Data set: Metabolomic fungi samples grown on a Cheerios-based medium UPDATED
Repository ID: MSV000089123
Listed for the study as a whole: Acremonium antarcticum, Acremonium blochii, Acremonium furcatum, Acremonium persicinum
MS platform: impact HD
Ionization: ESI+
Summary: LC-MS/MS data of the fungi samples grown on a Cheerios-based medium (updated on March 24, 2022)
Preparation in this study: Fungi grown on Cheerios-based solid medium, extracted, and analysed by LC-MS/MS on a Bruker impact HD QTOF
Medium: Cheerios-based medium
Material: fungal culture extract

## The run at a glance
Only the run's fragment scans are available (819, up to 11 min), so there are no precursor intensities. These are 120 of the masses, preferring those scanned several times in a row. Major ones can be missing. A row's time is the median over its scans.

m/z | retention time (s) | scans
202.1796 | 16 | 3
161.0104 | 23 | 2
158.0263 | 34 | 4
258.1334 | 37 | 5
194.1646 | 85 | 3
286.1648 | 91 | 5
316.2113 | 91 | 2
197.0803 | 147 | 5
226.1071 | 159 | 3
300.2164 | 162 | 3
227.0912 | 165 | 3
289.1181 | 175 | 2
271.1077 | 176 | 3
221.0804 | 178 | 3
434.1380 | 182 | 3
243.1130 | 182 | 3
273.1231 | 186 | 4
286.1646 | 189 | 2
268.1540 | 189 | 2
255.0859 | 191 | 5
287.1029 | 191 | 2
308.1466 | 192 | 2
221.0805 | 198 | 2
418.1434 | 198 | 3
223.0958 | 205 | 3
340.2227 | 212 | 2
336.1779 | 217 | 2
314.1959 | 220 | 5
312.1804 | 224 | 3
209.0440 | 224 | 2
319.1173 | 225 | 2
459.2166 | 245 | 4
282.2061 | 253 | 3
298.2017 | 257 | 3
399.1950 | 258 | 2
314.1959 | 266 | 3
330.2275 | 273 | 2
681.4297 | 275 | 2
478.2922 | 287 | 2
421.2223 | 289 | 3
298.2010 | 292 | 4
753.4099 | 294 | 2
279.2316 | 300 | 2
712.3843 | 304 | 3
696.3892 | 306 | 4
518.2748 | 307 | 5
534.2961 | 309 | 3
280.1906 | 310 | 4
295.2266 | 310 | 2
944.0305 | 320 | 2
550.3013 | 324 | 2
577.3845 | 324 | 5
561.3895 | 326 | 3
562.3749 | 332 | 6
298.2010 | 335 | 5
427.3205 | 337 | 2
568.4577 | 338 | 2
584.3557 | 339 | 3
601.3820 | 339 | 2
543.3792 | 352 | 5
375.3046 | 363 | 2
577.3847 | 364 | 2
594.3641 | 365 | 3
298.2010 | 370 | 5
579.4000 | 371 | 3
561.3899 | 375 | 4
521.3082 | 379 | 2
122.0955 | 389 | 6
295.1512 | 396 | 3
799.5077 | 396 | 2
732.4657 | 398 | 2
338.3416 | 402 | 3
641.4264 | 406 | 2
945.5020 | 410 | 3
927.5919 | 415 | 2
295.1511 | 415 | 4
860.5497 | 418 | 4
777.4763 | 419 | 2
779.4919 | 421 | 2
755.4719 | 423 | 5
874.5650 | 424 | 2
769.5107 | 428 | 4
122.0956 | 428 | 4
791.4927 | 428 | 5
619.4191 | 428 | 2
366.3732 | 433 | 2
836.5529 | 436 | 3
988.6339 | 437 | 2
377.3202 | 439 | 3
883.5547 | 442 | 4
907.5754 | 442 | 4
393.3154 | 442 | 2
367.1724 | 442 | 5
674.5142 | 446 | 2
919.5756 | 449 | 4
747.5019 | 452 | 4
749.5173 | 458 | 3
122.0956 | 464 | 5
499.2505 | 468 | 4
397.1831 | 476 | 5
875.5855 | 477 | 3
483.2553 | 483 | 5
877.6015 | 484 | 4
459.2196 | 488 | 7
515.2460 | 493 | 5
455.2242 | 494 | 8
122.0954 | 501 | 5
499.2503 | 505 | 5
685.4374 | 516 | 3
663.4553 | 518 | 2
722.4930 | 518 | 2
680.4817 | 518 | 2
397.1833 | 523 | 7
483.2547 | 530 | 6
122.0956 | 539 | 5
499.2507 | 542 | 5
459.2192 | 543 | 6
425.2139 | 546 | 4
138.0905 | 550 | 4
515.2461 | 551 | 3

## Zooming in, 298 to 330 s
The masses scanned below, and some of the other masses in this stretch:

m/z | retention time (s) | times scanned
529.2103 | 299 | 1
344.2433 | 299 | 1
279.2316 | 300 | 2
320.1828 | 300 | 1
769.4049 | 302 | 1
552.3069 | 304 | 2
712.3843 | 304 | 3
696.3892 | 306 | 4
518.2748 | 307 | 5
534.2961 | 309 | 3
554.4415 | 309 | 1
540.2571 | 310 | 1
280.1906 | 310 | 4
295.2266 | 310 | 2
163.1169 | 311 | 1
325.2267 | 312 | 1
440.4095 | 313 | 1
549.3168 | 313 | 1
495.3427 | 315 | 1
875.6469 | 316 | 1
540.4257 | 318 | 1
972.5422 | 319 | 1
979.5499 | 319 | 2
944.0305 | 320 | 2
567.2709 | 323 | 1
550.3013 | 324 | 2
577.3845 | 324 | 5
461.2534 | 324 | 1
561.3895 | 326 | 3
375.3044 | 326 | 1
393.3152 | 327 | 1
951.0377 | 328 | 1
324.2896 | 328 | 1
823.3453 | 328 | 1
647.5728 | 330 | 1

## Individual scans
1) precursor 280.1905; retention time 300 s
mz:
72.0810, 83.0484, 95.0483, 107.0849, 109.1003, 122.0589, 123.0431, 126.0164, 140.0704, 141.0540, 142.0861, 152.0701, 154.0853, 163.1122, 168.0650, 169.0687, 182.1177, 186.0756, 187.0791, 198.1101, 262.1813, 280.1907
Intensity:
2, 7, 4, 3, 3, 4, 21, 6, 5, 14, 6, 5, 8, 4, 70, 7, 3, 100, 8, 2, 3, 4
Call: Ion formula probably C16H26NO3+.
Fragment ions: m/z 280.1907 precursor; m/z 168.0650 C8H10NO3+; m/z 154.0853 C8H12NO2+; m/z 152.0701 C8H10NO2+; m/z 142.0861 C7H12NO2+; m/z 141.0540 C7H9O3+; m/z 140.0704 C7H10NO2+; m/z 122.0589 C7H8NO+; m/z 95.0483 C6H7O+; m/z 83.0484 C5H7O+
Ranked candidates for C16H25NO3 [M+H]+: CC=CCCCC(C)C(O)=C1C(=O)C(CC)N(C)C1=O (in silico), p=11%; none of these, p=89%

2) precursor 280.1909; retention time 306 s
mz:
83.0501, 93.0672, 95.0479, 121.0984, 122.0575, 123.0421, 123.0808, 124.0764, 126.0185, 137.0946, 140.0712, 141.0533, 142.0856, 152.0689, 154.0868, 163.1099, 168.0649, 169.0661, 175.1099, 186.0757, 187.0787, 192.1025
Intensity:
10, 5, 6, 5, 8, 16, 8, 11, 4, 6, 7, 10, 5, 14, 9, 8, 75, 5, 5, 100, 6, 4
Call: The ion is C16H26NO3+. This scan alone may not settle the call. Some main peaks are unassigned, so the spectrum may be mixed.

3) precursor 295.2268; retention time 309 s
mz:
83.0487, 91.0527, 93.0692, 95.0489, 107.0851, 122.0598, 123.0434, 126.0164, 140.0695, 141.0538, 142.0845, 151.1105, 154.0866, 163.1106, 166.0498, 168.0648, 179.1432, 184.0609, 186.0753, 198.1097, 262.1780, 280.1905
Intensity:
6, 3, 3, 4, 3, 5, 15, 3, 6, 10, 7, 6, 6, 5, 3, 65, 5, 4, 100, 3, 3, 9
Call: Ion formula probably C18H31O3+. Some main peaks are unassigned, so the spectrum may be mixed.

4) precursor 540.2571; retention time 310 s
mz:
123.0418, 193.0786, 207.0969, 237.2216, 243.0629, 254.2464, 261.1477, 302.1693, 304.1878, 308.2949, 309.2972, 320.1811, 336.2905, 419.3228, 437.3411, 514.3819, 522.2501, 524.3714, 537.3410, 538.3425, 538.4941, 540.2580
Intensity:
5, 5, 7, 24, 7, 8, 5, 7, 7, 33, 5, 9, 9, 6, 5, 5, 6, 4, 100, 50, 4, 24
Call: Ion formula probably C28H39NNaO8+. Another ion of the same compound would help confirm this. Some main peaks are unassigned, so the spectrum may be mixed.

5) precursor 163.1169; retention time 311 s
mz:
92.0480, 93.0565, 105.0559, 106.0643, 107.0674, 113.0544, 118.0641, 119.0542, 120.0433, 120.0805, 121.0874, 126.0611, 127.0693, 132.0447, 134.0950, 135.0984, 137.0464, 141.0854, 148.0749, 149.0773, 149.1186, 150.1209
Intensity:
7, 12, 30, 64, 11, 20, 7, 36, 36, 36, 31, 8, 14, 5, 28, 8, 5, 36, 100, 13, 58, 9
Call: No confident formula. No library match.

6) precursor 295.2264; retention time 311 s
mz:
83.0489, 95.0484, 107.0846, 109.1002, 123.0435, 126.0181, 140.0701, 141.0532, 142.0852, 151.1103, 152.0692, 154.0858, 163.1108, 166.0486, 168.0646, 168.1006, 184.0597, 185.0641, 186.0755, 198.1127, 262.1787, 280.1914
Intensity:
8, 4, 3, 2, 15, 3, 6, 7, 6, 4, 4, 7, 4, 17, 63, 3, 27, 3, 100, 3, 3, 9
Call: Ion formula probably C18H31O3+. Some main peaks are unassigned, so the spectrum may be mixed.

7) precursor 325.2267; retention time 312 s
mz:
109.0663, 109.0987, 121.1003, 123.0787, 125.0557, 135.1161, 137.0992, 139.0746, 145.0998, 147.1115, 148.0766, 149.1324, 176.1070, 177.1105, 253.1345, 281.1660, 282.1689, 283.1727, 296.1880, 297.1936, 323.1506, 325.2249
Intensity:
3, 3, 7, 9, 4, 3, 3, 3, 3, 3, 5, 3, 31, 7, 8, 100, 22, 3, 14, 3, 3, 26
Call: Ion formula probably C21H29N2O+. This scan alone may not settle the call.

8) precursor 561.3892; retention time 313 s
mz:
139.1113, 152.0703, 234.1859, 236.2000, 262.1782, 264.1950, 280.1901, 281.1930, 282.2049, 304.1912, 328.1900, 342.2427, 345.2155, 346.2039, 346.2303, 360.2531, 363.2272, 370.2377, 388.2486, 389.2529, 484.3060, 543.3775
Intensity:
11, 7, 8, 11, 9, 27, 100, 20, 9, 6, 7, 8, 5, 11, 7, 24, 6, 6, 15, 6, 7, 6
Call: Ion formula probably C32H53N2O6+.
Fragment ions: m/z 543.3775 C32H51N2O5+ (loss of H2O); m/z 363.2272 C20H31N2O4+; m/z 360.2531 C22H34NO3+; m/z 345.2155 C20H29N2O3+; m/z 342.2427 C22H32NO2+; m/z 328.1900 C20H26NO3+; m/z 282.2049 C16H28NO3+; m/z 280.1901 C16H26NO3+; m/z 264.1950 C16H26NO2+; m/z 262.1782 C16H24NO2+; m/z 236.2000 C15H26NO+; m/z 152.0703 C8H10NO2+; m/z 139.1113 C9H15O+

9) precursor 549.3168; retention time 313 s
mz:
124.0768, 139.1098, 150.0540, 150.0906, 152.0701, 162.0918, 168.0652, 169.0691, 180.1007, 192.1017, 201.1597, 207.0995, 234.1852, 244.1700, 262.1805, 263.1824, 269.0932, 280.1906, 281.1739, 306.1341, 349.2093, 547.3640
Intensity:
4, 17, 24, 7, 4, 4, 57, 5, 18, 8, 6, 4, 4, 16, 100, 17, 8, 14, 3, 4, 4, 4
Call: Small ions: 168.0652 C8H10NO3+, 150.0906 C9H12NO+. No confident formula. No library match.

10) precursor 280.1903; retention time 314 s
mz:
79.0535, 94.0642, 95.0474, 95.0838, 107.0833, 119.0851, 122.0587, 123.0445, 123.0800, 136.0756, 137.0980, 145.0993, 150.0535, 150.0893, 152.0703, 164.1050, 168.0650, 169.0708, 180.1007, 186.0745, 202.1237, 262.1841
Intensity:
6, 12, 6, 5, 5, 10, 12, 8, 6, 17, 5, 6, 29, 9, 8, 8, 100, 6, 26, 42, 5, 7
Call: Likely formula C16H25NO3 ([M+H]+, ion C16H26NO3+).
Fragment ions: m/z 180.1007 C10H14NO2+; m/z 168.0650 C8H10NO3+; m/z 152.0703 C8H10NO2+; m/z 150.0535 C8H8NO2+; m/z 136.0756 C8H10NO+; m/z 122.0587 C7H8NO+; m/z 119.0851 C9H11+; m/z 94.0642 C6H8N+; m/z 79.0535 C6H7+

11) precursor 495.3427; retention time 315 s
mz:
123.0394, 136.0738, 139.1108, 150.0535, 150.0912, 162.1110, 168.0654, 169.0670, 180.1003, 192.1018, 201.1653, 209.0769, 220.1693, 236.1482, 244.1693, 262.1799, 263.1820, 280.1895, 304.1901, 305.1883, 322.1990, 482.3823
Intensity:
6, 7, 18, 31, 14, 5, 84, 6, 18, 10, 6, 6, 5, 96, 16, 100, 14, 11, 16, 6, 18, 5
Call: Small ions: 168.0654 C8H10NO3+, 150.0912 C9H12NO+. No confident formula. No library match.

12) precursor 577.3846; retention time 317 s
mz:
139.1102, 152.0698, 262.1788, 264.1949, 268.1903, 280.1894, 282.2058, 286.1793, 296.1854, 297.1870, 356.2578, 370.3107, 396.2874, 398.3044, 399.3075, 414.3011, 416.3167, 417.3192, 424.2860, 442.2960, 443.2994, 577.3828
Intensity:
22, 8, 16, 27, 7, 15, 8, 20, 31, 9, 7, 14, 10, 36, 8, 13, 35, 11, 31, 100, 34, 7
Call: Ion formula probably C32H53N2O7+.
Fragment ions: m/z 577.3828 precursor; m/z 442.2960 C30H38N2O+•; m/z 416.3167 C29H40N2+•; m/z 414.3011 C29H38N2+•; m/z 398.3044 C26H40NO2+; m/z 396.2874 C26H38NO2+; m/z 356.2578 C23H34NO2+; m/z 296.1854 C16H26NO4+; m/z 286.1793 C18H24NO2+; m/z 282.2058 C16H28NO3+; m/z 280.1894 C16H26NO3+; m/z 268.1903 C15H26NO3+; m/z 264.1949 C16H26NO2+; m/z 262.1788 C16H24NO2+; m/z 152.0698 C8H10NO2+; m/z 139.1102 C9H15O+

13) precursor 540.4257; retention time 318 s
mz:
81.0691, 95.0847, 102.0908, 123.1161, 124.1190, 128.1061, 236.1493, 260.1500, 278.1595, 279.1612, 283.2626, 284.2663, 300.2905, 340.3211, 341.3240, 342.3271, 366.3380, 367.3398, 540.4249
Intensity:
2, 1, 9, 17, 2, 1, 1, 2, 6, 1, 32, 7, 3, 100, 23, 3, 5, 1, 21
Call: The ion is C31H58NO6+.

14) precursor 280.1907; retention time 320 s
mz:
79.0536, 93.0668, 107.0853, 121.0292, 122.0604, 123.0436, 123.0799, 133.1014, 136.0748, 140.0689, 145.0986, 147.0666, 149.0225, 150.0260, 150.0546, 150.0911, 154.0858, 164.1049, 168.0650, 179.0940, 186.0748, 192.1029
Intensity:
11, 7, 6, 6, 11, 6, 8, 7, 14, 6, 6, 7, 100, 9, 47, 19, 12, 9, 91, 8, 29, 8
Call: Likely formula C16H25NO3 ([M+H]+, ion C16H26NO3+).
Fragment ions: m/z 168.0650 C8H10NO3+; m/z 154.0858 C8H12NO2+; m/z 150.0911 C9H12NO+; m/z 150.0546 C8H8NO2+; m/z 149.0225 C8H5O3+; m/z 140.0689 C7H10NO2+; m/z 136.0748 C8H10NO+; m/z 133.1014 C10H13+; m/z 107.0853 C8H11+; m/z 79.0536 C6H7+

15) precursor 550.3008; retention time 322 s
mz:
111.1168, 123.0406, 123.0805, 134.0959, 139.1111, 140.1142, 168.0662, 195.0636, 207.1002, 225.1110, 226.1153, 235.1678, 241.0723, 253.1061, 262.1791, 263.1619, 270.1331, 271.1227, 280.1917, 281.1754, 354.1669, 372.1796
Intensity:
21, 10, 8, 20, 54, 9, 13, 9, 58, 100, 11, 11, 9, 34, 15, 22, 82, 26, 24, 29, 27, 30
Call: Small ions: 139.1111 C9H15O+, 134.0959 C9H12N+, 111.1168 C8H15+. No confident formula. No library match.

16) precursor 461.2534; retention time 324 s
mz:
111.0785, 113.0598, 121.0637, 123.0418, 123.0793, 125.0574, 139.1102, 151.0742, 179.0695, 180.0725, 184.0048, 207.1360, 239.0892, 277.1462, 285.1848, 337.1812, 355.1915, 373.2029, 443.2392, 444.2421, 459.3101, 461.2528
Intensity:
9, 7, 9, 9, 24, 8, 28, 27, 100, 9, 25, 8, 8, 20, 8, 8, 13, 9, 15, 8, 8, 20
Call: The ion is C26H37O7+.
Fragment ions: m/z 461.2528 precursor; m/z 443.2392 C26H35O6+ (loss of H2O); m/z 285.1848 C19H25O2+; m/z 239.0892 C12H15O5+; m/z 207.1360 C13H19O2+; m/z 179.0695 C10H11O3+; m/z 151.0742 C9H11O2+; m/z 139.1102 C9H15O+; m/z 121.0637 C8H9O+; m/z 113.0598 C6H9O2+

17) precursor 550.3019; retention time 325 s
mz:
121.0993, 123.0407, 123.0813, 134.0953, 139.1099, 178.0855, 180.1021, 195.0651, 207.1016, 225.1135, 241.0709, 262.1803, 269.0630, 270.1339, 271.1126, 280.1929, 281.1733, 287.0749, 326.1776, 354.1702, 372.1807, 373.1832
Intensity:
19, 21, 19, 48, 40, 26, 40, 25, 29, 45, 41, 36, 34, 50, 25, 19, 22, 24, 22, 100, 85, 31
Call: Small ions: 134.0953 C9H12N+. No confident formula. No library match.

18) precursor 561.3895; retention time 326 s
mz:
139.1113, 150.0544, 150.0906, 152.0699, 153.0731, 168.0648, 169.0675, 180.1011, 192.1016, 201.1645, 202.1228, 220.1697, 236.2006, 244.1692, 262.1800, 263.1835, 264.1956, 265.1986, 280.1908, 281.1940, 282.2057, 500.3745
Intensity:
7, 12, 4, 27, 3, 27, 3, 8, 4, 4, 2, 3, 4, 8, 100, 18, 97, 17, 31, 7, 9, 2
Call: Candidate ion formulas, none certain: C32H53N2O6+ 0.56. Assuming C32H53N2O6+: assigned ions: 282.2057 C16H28NO3+, 264.1956 C16H26NO2+, 262.1800 C16H24NO2+, 244.1692 C16H22NO+, 192.1016 C11H14NO2+, 180.1011 C10H14NO2+, 168.0648 C8H10NO3+, 152.0699 C8H10NO2+, 150.0544 C8H8NO2+, 139.1113 C9H15O+. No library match.

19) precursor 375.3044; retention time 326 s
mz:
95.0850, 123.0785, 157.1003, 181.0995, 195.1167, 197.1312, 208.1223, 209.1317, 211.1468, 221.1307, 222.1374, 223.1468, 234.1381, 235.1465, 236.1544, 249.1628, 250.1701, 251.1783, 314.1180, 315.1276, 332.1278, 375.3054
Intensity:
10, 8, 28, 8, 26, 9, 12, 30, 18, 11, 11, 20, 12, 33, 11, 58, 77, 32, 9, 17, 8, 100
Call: Candidate ion formulas, none certain: C28H39+ 0.81. Assuming C28H39+: fragments: 251.1783 C19H23+, 249.1628 C19H21+, 235.1465 C18H19+, 223.1468 C17H19+, 221.1307 C17H17+, 211.1468 C16H19+, 209.1317 C16H17+, 197.1312 C15H17+, 195.1167 C15H15+, 181.0995 C14H13+, 157.1003 C12H13+, 95.0850 C7H11+. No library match.

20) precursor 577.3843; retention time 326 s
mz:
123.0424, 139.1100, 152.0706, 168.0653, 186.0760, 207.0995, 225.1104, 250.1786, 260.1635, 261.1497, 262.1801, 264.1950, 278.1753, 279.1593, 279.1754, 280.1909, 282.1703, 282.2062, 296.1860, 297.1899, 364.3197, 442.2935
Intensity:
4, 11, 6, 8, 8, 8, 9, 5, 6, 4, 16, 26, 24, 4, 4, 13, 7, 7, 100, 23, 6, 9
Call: Small ions: 168.0653 C8H10NO3+, 152.0706 C8H10NO2+. Candidate ion formulas, none certain: C32H53N2O7+ 0.39. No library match.

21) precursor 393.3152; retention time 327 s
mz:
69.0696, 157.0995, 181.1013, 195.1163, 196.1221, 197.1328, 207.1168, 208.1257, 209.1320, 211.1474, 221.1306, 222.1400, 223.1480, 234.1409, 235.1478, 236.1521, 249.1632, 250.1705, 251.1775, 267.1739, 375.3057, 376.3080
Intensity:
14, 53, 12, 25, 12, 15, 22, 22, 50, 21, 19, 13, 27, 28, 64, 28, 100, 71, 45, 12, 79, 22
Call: Ion formula probably C28H41O+.
Fragment ions: m/z 267.1739 C19H23O+; m/z 251.1775 C19H23+; m/z 250.1705 C19H22+•; m/z 249.1632 C19H21+; m/z 235.1478 C18H19+; m/z 223.1480 C17H19+; m/z 222.1400 C17H18+•; m/z 221.1306 C17H17+; m/z 211.1474 C16H19+; m/z 209.1320 C16H17+; m/z 195.1163 C15H15+; m/z 157.0995 C12H13+; m/z 69.0696 C5H9+

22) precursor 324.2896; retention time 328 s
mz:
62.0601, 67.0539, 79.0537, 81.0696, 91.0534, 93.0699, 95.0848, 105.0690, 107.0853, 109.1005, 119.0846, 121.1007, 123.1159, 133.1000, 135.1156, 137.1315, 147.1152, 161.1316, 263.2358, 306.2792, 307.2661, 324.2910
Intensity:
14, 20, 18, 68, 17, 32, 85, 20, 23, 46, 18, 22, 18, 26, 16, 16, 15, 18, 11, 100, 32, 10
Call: The ion is C20H38NO2+.
Fragment ions: m/z 324.2910 precursor; m/z 263.2358 C18H31O+ (loss of C2H7NO); m/z 161.1316 C12H17+; m/z 147.1152 C11H15+; m/z 137.1315 C10H17+; m/z 135.1156 C10H15+; m/z 133.1000 C10H13+; m/z 123.1159 C9H15+; m/z 121.1007 C9H13+; m/z 119.0846 C9H11+; m/z 109.1005 C8H13+; m/z 107.0853 C8H11+; m/z 105.0690 C8H9+; m/z 95.0848 C7H11+; m/z 93.0699 C7H9+; m/z 91.0534 C7H7+; m/z 81.0696 C6H9+; m/z 79.0537 C6H7+; m/z 67.0539 C5H7+; m/z 62.0601 C2H8NO+

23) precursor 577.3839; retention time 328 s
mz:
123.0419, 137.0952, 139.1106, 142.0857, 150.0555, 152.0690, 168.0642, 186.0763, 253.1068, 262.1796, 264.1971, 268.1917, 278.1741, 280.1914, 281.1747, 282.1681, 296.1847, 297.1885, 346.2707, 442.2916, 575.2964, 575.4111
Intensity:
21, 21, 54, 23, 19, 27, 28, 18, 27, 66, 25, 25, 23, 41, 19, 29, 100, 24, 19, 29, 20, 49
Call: Small ions: 142.0857 C7H12NO2+. No confident formula. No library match.

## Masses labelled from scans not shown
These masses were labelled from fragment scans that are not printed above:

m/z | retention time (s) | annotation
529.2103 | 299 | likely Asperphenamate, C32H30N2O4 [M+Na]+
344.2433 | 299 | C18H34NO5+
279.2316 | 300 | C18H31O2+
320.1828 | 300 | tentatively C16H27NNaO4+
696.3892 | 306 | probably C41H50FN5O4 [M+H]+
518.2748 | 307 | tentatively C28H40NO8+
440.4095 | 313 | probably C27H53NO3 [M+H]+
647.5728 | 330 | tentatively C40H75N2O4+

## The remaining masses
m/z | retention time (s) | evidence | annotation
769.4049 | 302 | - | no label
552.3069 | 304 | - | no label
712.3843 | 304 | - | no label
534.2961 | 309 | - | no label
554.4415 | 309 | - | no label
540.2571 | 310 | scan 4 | tentatively C28H39NNaO8+ (the spectrum may be mixed)
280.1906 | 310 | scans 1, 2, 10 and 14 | probably C16H25NO3 [M+H]+
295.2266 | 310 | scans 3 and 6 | tentatively C18H31O3+ (the spectrum may be mixed)
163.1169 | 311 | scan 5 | no label
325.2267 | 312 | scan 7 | tentatively C21H29N2O+
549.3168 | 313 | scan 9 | no label
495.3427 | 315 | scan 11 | no label
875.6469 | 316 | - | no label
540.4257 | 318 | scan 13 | probably C31H58NO6+
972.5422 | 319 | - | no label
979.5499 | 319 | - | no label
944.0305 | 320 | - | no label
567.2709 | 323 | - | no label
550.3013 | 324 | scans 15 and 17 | no label
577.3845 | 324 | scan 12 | tentatively C32H53N2O7+
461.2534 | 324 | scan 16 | C26H37O7+
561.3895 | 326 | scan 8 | tentatively C32H53N2O6+
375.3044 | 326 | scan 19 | no label
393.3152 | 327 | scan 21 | tentatively C28H41O+
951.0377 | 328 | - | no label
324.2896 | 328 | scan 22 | C20H38NO2+
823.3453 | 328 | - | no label